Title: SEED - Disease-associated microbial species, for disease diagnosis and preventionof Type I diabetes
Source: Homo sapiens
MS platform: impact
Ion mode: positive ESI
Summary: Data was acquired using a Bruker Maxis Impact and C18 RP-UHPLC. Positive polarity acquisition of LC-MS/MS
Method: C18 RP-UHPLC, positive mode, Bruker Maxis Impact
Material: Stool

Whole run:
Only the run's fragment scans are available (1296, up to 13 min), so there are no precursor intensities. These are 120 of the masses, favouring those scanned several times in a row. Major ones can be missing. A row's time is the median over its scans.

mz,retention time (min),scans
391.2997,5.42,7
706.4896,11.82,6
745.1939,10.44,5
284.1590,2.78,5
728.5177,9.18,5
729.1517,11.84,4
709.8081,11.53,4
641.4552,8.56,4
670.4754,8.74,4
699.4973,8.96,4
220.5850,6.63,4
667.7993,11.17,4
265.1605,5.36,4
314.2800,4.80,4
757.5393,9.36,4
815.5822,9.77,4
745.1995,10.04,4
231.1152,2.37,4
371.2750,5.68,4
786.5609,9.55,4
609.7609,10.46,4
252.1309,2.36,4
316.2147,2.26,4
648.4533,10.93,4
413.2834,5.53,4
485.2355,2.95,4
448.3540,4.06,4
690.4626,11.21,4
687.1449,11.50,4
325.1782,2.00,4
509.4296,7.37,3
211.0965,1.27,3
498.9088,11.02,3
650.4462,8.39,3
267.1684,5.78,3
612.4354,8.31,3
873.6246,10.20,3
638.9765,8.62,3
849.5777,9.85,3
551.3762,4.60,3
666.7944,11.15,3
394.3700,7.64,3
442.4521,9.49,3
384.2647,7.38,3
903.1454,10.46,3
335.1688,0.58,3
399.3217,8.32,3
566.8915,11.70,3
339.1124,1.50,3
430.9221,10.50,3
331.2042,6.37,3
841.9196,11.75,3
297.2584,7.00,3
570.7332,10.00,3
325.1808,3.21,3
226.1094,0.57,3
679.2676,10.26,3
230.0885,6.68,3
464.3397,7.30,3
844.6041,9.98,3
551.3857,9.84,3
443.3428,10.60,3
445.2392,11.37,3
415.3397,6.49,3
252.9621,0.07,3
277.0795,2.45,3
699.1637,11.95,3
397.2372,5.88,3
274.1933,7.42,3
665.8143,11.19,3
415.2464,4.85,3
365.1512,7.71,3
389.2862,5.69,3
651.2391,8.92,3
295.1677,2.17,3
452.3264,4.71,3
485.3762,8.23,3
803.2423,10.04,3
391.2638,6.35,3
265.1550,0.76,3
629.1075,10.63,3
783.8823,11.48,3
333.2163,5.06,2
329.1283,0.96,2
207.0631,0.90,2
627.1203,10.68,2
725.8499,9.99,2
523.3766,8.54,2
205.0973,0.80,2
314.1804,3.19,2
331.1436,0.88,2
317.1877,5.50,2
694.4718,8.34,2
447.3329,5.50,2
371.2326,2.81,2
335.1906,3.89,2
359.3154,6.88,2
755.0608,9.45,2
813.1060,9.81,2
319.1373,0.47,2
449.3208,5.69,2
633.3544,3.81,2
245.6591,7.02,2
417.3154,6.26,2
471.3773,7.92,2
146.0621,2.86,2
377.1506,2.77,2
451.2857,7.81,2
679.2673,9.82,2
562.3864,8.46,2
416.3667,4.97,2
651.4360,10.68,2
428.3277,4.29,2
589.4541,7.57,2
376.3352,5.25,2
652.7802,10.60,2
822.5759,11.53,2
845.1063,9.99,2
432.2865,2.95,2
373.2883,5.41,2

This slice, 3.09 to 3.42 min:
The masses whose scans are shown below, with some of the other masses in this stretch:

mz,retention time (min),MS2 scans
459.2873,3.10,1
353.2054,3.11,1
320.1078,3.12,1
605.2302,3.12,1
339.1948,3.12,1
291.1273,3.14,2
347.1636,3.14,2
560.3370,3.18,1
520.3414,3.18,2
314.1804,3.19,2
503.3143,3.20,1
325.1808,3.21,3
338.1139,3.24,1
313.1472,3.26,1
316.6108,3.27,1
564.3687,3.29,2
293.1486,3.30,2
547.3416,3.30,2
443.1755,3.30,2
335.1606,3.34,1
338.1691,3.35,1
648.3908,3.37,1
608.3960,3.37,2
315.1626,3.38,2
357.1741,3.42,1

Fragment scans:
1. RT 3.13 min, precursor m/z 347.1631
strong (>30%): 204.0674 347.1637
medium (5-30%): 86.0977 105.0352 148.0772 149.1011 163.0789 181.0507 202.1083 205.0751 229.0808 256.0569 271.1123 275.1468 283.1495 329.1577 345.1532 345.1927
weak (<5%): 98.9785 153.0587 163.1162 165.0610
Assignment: Low-mass fragments fit 86.0977 C5H12N+.

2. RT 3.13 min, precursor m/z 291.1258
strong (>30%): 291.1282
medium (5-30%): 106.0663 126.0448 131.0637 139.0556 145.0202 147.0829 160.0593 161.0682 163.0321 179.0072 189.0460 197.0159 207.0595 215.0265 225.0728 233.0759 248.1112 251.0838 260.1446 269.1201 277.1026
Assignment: Unassigned.

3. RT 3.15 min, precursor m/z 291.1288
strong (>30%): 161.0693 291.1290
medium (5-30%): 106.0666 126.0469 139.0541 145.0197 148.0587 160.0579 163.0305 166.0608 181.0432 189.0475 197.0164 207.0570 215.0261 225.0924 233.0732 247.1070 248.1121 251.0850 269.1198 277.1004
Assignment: Tentative composition C13H20N2NaO4+. This ion alone may not settle the call.

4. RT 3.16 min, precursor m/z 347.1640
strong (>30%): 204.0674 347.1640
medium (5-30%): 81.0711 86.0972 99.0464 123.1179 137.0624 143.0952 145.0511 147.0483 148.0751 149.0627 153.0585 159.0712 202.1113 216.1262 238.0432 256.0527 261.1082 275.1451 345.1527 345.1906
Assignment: Low-mass fragments fit 123.1179 C9H15+, 86.0972 C5H12N+, 81.0711 C6H9+. Often a marker: 86.0972 (leucine or isoleucine immonium); isomers are possible.

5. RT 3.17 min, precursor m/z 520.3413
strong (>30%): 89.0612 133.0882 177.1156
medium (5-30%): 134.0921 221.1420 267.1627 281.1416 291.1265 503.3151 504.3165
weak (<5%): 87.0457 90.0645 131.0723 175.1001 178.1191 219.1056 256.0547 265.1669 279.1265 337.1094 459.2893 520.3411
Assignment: Precursor loses NH3 to 503.3151. Low-mass fragments fit 89.0612 C4H9O2+. Often a marker: 89.0612 (polyethylene glycol unit); isomers are possible. Ranked ion formulas (unconfirmed): C26H51NO7P+, score 0.35; C28H46N3O6+, score 0.13.

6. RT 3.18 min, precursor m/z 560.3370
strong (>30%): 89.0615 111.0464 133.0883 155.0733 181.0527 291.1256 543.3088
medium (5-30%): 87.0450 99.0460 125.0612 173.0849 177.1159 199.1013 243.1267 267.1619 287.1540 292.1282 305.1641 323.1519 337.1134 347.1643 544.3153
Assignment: Precursor loses NH3 to 543.3088. Low-mass fragments fit 99.0460 C5H7O2+, 89.0615 C4H9O2+, 87.0450 C4H7O2+. Often a marker: 89.0615 (polyethylene glycol unit); isomers are possible. Ranked ion formulas (unconfirmed): C28H51NO8P+, score 0.29.

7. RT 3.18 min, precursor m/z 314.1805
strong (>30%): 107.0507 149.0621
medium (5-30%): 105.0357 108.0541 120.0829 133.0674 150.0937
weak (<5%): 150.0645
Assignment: Ranked ion formulas (unconfirmed): C16H28NO3S+, score 0.20.

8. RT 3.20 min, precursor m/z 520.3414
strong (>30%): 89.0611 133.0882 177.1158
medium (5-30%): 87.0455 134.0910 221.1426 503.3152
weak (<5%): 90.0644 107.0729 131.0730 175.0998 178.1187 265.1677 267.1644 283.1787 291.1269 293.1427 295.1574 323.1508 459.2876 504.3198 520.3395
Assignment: Precursor loses NH3 to 503.3152. Low-mass fragments fit 89.0611 C4H9O2+, 87.0455 C4H7O2+. Often a marker: 89.0611 (polyethylene glycol unit); isomers are possible. Ranked ion formulas (unconfirmed): C25H50N3O6S+, score 0.18; C28H46N3O6+, score 0.11.

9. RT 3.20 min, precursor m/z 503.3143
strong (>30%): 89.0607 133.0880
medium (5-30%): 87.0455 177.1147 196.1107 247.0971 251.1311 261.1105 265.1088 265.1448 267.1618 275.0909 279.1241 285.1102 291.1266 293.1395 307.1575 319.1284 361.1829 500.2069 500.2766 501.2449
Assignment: [M+H]+ of C22H46O12, probably undecaethylene glycol, OCCOCCOCCOCCOCCOCCOCCOCCOCCOCCOCCO.

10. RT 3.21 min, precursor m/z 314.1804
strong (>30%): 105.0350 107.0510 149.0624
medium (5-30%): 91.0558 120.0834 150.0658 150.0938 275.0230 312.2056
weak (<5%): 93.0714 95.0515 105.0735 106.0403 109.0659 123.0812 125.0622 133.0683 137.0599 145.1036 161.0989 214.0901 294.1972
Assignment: Tentative composition C12H28NO8+. This spectrum alone may not be enough to confirm it. Estimated probability 0.61.
Annotated peaks:
- 91.0558 C7H7+
- 105.0350 C7H5O+
- 107.0510 C7H7O+
- 109.0659 C7H9O+

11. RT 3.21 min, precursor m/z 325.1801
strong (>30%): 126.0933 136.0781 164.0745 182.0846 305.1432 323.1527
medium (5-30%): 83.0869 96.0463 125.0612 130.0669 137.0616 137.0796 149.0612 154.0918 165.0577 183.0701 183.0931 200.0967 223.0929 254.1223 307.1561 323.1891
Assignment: Low-mass fragments fit 126.0933 C7H12NO+, 96.0463 C5H6NO+, 83.0869 C6H11+.

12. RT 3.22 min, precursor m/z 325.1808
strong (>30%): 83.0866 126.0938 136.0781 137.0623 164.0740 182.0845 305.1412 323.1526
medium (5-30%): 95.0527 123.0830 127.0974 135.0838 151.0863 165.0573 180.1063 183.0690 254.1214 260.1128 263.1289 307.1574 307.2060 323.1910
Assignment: Low-mass fragments fit 83.0866 C6H11+.

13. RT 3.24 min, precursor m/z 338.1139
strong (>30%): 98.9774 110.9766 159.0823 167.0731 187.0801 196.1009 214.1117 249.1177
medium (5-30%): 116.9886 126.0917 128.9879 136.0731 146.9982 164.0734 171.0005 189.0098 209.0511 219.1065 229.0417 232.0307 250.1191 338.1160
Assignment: Not annotated.

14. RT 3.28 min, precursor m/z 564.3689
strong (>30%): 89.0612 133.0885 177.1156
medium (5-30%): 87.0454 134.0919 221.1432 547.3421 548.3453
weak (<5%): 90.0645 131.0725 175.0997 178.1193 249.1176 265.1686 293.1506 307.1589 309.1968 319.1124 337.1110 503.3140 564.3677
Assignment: Precursor loses NH3 to 547.3421. Low-mass fragments fit 89.0612 C4H9O2+, 87.0454 C4H7O2+. Often a marker: 89.0612 (polyethylene glycol unit); isomers are possible.

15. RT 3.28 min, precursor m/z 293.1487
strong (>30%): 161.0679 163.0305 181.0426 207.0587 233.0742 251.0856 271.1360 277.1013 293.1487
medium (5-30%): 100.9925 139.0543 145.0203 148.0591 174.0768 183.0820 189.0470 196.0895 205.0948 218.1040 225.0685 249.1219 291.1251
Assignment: Tentative composition C13H22N2NaO4+. A better scan would help confirm this. Some main peaks are unassigned, so the spectrum may be mixed.

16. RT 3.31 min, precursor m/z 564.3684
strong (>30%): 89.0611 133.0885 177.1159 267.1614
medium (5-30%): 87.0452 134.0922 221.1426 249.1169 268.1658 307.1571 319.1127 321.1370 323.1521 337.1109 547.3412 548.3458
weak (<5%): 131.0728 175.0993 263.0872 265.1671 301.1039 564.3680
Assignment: Precursor loses NH3 to 547.3412. Low-mass fragments fit 89.0611 C4H9O2+, 87.0452 C4H7O2+. Often a marker: 89.0611 (polyethylene glycol unit); isomers are possible.

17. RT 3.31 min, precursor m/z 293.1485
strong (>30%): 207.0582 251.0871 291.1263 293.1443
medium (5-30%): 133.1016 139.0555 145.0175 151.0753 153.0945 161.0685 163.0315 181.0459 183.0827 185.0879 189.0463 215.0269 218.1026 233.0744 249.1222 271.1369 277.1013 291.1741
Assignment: Tentative composition C13H22N2NaO4+. A better scan would help confirm this. Some main peaks are unassigned, so the spectrum may be mixed.

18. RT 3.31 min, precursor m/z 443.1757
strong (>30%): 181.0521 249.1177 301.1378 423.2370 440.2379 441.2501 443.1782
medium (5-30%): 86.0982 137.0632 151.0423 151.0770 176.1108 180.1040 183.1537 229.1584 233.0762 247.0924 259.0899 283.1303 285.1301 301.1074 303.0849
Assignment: Low-mass fragments fit 86.0982 C5H12N+. Often a marker: 86.0982 (leucine or isoleucine immonium); isomers are possible.

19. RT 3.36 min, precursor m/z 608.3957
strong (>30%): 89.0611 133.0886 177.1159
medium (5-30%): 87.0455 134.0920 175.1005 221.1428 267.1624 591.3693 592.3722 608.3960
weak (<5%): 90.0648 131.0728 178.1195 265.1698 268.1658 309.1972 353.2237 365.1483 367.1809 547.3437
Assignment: Precursor loses NH3 to 591.3693. Low-mass fragments fit 89.0611 C4H9O2+, 87.0455 C4H7O2+. Often a marker: 89.0611 (polyethylene glycol unit); isomers are possible.

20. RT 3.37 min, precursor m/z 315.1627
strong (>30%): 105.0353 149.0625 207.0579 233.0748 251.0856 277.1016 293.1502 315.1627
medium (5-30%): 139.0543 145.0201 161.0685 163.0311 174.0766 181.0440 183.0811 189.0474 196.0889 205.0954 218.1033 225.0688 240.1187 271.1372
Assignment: Tentative composition C19H23O4+. A better scan would help confirm this. Some main peaks are unassigned, so the spectrum may be mixed.

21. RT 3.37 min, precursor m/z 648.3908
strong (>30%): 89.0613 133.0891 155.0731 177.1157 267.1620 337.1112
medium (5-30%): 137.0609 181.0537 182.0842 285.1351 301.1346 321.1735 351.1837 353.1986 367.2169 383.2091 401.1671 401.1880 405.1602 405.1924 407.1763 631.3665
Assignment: Precursor loses NH3 to 631.3665. Low-mass fragments fit 89.0613 C4H9O2+. Often a marker: 89.0613 (polyethylene glycol unit); isomers are possible.

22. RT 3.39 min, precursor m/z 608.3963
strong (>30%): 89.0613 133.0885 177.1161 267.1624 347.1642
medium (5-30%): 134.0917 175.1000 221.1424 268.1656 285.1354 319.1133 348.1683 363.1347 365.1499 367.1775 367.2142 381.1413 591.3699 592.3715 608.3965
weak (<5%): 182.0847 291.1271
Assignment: Precursor loses NH3 to 591.3699. Low-mass fragments fit 89.0613 C4H9O2+. Often a marker: 89.0613 (polyethylene glycol unit); isomers are possible.

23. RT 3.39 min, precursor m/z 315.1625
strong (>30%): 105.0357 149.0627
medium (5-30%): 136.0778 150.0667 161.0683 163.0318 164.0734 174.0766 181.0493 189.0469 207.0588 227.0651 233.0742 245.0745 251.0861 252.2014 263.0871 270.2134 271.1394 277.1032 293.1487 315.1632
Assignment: Tentative composition C19H23O4+. A better scan would help confirm this. Some main peaks are unassigned, so the spectrum may be mixed.

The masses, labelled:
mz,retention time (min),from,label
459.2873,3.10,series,"likely an ethoxylated polymer, in a series 44.026 Da apart in neutral mass"
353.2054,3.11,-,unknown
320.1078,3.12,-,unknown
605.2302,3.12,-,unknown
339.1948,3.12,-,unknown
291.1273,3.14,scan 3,tentatively C13H20N2NaO4+
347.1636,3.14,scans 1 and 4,unknown
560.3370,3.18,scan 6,unknown
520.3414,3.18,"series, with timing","probably [M+NH4]+ of the molecule that gives 503.3143 (likely undecaethylene glycol), usually a lab contaminant"
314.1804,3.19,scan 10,tentatively C12H28NO8+
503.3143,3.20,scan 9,"likely undecaethylene glycol, C22H46O12 [M+H]+, usually a lab contaminant"
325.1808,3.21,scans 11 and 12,unknown
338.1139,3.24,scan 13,unknown
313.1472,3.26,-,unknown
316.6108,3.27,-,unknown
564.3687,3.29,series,"likely an ethoxylated polymer, in a series 44.026 Da apart in neutral mass"
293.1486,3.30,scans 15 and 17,tentatively C13H22N2NaO4+ (the spectrum may be mixed)
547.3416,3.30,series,"likely an ethoxylated polymer, in a series 44.026 Da apart in neutral mass"
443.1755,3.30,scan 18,unknown
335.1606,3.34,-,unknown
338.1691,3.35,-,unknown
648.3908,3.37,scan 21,unknown
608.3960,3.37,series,"likely an ethoxylated polymer, in a series 44.026 Da apart in neutral mass"
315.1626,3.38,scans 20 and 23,tentatively C19H23O4+ (the spectrum may be mixed)
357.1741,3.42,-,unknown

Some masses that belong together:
- At 3.20 min, 2 masses probably come from one molecule, likely undecaethylene glycol (C22H46O12), usually a lab contaminant: 503.3143 [M+H]+ and 520.3414 [M+NH4]+.